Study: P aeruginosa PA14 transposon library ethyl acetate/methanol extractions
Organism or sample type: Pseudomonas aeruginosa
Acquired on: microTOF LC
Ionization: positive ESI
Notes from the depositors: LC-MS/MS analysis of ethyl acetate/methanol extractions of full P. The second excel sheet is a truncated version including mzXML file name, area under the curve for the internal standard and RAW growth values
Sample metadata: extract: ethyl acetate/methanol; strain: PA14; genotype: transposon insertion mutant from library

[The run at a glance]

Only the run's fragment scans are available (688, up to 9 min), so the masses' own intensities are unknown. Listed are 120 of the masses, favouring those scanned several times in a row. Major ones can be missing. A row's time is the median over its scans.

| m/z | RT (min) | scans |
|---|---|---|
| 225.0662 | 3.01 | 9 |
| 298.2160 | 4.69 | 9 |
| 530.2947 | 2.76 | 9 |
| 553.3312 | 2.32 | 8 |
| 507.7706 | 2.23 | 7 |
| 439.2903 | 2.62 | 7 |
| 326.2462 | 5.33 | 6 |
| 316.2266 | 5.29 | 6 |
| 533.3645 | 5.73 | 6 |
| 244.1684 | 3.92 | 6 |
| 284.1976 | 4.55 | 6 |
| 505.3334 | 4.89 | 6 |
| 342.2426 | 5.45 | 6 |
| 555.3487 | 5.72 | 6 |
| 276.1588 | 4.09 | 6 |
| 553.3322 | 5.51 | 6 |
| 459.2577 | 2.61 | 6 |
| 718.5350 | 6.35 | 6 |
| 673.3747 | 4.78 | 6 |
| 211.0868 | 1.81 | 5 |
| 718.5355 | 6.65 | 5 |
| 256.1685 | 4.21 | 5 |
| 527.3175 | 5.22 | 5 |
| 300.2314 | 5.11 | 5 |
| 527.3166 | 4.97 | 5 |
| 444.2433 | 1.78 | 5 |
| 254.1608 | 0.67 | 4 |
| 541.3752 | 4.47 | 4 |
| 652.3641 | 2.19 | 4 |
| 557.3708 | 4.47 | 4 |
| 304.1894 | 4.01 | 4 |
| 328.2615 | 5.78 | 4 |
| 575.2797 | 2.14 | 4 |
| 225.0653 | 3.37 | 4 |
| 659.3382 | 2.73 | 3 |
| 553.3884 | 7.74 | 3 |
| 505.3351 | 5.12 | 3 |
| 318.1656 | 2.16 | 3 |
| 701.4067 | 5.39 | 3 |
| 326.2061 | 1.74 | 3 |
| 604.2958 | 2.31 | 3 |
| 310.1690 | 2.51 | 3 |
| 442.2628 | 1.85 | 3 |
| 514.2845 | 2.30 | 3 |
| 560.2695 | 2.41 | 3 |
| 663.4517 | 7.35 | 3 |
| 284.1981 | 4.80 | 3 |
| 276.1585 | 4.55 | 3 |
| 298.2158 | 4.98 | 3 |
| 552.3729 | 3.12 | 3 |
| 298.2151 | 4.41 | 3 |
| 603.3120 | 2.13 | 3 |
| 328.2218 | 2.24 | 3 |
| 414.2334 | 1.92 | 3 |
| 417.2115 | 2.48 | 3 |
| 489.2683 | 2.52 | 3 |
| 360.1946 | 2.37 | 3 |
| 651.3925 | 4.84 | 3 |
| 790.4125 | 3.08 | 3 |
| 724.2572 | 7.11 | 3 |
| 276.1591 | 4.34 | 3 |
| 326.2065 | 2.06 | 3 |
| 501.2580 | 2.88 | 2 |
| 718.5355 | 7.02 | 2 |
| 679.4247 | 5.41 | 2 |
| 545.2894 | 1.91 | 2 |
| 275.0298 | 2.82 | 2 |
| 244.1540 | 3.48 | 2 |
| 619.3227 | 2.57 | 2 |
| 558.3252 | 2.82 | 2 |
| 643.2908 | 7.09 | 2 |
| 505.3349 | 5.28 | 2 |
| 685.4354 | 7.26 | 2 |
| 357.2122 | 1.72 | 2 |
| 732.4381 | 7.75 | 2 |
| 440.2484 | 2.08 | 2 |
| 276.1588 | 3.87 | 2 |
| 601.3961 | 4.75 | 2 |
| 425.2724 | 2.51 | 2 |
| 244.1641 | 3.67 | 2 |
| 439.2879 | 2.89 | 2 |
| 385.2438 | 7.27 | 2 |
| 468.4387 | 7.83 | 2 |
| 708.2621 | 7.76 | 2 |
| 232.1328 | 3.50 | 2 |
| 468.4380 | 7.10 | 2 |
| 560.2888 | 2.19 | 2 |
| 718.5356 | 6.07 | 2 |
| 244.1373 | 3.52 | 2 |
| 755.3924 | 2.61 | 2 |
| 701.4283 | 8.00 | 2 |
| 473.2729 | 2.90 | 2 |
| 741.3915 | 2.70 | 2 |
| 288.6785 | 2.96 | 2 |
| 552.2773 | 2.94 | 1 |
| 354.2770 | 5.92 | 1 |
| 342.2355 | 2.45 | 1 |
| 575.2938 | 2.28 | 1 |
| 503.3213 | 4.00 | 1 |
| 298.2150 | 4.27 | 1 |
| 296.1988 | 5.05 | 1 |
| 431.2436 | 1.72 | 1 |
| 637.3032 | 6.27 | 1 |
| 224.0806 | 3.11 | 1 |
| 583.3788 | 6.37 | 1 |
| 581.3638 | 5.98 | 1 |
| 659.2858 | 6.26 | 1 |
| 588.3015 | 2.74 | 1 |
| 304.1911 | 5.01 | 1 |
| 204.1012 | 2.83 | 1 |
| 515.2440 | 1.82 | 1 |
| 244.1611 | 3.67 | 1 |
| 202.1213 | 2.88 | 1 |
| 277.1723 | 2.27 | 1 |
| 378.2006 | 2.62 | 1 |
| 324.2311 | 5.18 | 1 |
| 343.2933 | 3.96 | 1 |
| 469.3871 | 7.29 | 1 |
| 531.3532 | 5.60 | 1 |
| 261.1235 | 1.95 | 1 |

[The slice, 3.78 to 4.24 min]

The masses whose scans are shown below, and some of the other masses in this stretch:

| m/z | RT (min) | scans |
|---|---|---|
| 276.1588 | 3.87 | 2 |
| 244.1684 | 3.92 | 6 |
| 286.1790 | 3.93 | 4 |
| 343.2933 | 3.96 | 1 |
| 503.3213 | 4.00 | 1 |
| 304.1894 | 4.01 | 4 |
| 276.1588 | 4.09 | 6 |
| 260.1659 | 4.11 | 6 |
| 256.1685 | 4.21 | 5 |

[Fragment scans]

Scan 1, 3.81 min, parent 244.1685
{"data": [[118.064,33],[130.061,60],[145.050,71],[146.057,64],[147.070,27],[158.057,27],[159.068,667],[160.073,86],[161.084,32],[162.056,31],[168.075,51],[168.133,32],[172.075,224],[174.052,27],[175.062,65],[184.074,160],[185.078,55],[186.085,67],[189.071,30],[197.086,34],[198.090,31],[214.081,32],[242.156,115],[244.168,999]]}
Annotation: Likely HHQ, CCCCCCCc1cc(=O)c2ccccc2[nH]1 (C16H21NO, [M+H]+).
Possible structures for C16H21NO [M+H]+ (probability):
- HHQ, CCCCCCCc1cc(=O)c2ccccc2[nH]1 (84%)
- other (16%)
Peak assignments:
- 118.064 C8H8N+
- 172.075 C11H10NO+ (piece *CCc1cc(=O)c2ccccc2[nH]1)
- 244.168 C16H22NO+ precursor

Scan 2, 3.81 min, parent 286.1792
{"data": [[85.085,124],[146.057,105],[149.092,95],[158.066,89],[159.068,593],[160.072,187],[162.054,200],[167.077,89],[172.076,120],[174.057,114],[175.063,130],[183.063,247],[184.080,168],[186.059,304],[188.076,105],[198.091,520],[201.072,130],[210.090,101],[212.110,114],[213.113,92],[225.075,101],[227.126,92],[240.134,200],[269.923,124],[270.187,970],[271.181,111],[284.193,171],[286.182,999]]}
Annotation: Best ion formula, uncertain: C18H24NO2+. A better scan would help confirm this.

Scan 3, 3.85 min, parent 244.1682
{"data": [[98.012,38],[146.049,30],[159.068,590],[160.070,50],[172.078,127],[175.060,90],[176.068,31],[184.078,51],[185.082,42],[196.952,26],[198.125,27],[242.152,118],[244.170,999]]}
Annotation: Likely HHQ, CCCCCCCc1cc(=O)c2ccccc2[nH]1 (C16H21NO, [M+H]+). Class: Quinolines and derivatives.
Possible structures for C16H21NO [M+H]+ (probability):
- HHQ, CCCCCCCc1cc(=O)c2ccccc2[nH]1 (84%)
- other (16%)
Peak assignments:
- 198.125 C14H16N+ (loss of C2H6O)
- 244.170 C16H22NO+ precursor

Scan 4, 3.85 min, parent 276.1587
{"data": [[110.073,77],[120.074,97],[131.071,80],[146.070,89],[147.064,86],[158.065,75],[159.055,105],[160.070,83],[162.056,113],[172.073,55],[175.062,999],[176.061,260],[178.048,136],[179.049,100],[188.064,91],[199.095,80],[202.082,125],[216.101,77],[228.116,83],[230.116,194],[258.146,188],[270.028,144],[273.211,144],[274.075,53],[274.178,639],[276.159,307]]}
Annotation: Likely formula C16H21NO3 ([M+H]+, ion C16H22NO3+). A better scan would help confirm this.
Possible structures (probability):
- 2-heptyl-1,3-dihydroxyquinolin-4-one, CCCCCCCc1c(O)c(=O)c2ccccc2n1O as [M+H]+ (11%)
- 1-hydroxy-2-(7-hydroxyheptyl)quinolin-1-ium-4-ol, OCCCCCCCc1cc(O)c2ccccc2[n+]1O as [M+H]+ (9%)
- 3-hydroxy-2-(7-hydroxyheptyl)-1H-quinolin-4-one, OCCCCCCCc1nc2ccccc2c(O)c1O as [M+H]+ (in silico) (9%)
- other (71%)
Peak assignments:
- 131.071 C6H11O3+
- 162.056 C9H8NO2+
- 178.048 C9H8NO3+ (loss of C7H14)
- 216.101 C13H14NO2+ (loss of C3H8O)
- 230.116 C14H16NO2+ (loss of C2H6O)
- 276.159 C16H22NO3+ precursor

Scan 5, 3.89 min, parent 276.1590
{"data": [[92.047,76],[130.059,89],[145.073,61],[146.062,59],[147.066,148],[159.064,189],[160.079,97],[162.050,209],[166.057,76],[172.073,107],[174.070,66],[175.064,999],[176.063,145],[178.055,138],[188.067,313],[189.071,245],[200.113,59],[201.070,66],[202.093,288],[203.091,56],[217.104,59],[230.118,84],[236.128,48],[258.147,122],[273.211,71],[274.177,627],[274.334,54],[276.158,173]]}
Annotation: Best ion formula, uncertain: C16H22NO3+. Much of the strong signal is not assigned to this ion.

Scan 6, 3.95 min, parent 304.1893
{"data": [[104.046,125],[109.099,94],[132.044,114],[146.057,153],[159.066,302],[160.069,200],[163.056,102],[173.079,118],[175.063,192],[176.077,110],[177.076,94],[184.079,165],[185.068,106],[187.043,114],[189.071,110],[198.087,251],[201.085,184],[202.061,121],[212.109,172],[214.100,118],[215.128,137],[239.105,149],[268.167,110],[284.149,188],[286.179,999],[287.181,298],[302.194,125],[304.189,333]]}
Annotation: Best ion formula, uncertain: C18H26NO3+. Much of the strong signal is not assigned to this ion.

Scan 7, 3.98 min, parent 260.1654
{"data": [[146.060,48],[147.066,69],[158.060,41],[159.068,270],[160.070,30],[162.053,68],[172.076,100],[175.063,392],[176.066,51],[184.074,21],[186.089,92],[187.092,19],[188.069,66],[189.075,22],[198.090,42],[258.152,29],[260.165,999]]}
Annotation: Likely calcium adduct ion: CaC15H26N+.

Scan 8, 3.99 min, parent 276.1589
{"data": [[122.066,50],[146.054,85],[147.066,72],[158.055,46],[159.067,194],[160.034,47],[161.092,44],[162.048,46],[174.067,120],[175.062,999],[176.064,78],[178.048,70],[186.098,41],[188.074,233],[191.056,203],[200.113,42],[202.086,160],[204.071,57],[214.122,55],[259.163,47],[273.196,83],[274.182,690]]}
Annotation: Best ion formula, uncertain: C16H22NO3+.
Peak assignments:
- 178.048 C9H8NO3+ (loss of C7H14)
- 202.086 C12H12NO2+ (loss of C4H10O)
- 214.122 C14H16NO+ (loss of C2H6O2)

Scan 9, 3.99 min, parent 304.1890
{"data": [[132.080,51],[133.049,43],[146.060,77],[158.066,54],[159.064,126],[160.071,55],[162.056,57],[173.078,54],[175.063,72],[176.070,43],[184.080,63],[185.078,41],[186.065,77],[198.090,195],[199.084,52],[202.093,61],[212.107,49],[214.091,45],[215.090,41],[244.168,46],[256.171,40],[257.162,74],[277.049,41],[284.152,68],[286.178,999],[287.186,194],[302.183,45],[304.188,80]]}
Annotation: Best ion formula, uncertain: C18H26NO3+. A better scan would help confirm this.
Peak assignments:
- 132.080 C9H10N+
- 146.060 C9H8NO+
- 162.056 C9H8NO2+
- 176.070 C10H10NO2+
- 244.168 C16H22NO+ (loss of C2H4O2)
- 256.171 C17H22NO+ (loss of CH4O2)
- 286.178 C18H24NO2+ (loss of H2O)

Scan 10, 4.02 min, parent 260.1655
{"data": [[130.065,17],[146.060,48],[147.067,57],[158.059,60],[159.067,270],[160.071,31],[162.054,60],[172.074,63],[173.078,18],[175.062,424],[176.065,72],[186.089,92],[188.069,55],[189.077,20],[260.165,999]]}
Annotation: Likely calcium adduct ion: CaC15H26N+.

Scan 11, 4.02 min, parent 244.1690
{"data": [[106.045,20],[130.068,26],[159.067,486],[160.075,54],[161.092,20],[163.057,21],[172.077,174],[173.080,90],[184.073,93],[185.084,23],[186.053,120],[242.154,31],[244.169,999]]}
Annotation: Likely HHQ, CCCCCCCc1cc(=O)c2ccccc2[nH]1 (C16H21NO, [M+H]+). Class: Quinolines and derivatives.
Possible structures for C16H21NO [M+H]+ (probability):
- HHQ, CCCCCCCc1cc(=O)c2ccccc2[nH]1 (84%)
- other (16%)
Peak assignments:
- 160.075 C10H10NO+ (piece *Cc1cc(=O)c2ccccc2[nH]1)
- 172.077 C11H10NO+ (piece *CCc1cc(=O)c2ccccc2[nH]1)
- 244.169 C16H22NO+ precursor

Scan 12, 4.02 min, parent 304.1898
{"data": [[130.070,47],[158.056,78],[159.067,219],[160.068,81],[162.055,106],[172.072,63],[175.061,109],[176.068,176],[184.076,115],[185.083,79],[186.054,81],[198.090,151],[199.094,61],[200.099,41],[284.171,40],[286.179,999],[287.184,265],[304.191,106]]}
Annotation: Best ion formula, uncertain: C18H26NO3+.
Peak assignments:
- 162.055 C9H8NO2+
- 286.179 C18H24NO2+ (loss of H2O)
- 304.191 C18H26NO3+ precursor

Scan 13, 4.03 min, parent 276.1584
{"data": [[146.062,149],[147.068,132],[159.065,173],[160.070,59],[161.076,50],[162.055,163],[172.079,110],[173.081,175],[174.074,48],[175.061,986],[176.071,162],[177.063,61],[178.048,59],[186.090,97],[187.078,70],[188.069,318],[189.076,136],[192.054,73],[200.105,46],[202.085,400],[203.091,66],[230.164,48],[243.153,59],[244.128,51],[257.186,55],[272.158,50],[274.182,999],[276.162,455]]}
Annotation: Likely formula C16H21NO3 ([M+H]+, ion C16H22NO3+). Class: Quinolines and derivatives.
Possible structures (probability):
- 2-heptyl-1,3-dihydroxyquinolin-4-one, CCCCCCCc1c(O)c(=O)c2ccccc2n1O as [M+H]+ (14%)
- 1-hydroxy-2-(7-hydroxyheptyl)quinolin-1-ium-4-ol, OCCCCCCCc1cc(O)c2ccccc2[n+]1O as [M+H]+ (11%)
- 3-hydroxy-2-(7-hydroxyheptyl)-1H-quinolin-4-one, OCCCCCCCc1nc2ccccc2c(O)c1O as [M+H]+ (in silico) (11%)
- other (64%)
Peak assignments:
- 146.062 C9H8NO+
- 162.055 C9H8NO2+
- 176.071 C10H10NO2+
- 178.048 C9H8NO3+ (loss of C7H14)
- 186.090 C12H12NO+ (loss of C4H10O2)
- 188.069 C11H10NO2+ (loss of C5H12O)
- 200.105 C13H14NO+ (loss of C3H8O2)
- 202.085 C12H12NO2+ (loss of C4H10O)
- 276.162 C16H22NO3+ precursor

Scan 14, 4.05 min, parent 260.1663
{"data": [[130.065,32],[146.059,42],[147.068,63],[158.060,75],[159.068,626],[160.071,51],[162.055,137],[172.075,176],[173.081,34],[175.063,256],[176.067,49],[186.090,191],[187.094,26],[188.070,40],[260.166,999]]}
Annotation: Likely calcium adduct ion: CaC15H26N+.

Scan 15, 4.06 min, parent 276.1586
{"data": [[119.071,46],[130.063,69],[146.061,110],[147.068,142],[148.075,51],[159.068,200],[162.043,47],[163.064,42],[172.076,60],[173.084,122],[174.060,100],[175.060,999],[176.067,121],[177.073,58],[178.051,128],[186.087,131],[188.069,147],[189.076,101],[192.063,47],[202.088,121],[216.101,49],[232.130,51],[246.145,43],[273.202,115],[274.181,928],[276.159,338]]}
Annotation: Composition C16H22NO3+; not identified further. Much of the strong signal is not assigned to this ion.

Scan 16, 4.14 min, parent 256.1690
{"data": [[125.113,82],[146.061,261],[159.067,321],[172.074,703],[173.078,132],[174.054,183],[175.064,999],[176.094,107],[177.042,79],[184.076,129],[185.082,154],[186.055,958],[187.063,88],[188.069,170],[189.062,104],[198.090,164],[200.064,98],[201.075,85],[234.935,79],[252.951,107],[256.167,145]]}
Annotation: Composition C17H22NO+; not identified further. May be an in-source fragment. Much of the strong signal is not assigned to this ion.

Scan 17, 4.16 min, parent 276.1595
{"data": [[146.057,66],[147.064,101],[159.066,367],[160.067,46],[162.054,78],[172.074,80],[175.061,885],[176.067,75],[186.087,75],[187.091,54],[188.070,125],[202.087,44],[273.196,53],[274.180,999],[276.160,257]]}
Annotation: Composition C16H22NO3+; not identified further.
Peak assignments:
- 162.054 C9H8NO2+
- 188.070 C11H10NO2+ (loss of C5H12O)
- 202.087 C12H12NO2+ (loss of C4H10O)
- 276.160 C16H22NO3+ precursor

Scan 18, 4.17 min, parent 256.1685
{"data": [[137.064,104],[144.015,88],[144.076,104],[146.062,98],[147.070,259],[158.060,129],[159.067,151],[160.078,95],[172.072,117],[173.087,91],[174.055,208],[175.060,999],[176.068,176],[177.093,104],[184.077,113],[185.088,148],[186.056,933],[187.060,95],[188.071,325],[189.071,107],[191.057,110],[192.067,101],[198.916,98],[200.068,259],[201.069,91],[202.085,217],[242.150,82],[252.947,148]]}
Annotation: Best ion formula, uncertain: C17H22NO+. May be an in-source fragment. Much of the strong signal is not assigned to this ion.

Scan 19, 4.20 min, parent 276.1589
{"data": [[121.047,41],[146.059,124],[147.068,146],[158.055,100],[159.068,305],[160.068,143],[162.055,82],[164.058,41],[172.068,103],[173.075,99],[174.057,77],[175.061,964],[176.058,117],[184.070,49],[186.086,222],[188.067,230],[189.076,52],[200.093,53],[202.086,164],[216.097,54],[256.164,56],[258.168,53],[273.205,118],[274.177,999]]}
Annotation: Composition C16H22NO3+; not identified further.

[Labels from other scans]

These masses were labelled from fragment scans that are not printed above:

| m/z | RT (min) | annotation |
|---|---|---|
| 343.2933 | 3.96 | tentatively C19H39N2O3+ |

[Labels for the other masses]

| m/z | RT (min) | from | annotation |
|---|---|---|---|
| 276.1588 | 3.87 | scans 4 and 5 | probably C16H21NO3 [M+H]+ |
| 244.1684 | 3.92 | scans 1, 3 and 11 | likely HHQ, C16H21NO [M+H]+ |
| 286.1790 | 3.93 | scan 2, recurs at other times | tentatively C18H24NO2+ (perhaps background, or a peak's tail) |
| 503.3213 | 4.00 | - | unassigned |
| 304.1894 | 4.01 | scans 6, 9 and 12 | tentatively C18H26NO3+ (the spectrum may be mixed) |
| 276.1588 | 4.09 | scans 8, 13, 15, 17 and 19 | probably C16H21NO3 [M+H]+ |
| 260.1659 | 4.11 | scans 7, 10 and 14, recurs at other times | probably a calcium adduct ion (perhaps background, or a peak's tail) |
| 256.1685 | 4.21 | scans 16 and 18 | probably C17H22NO+ (the spectrum may be mixed) |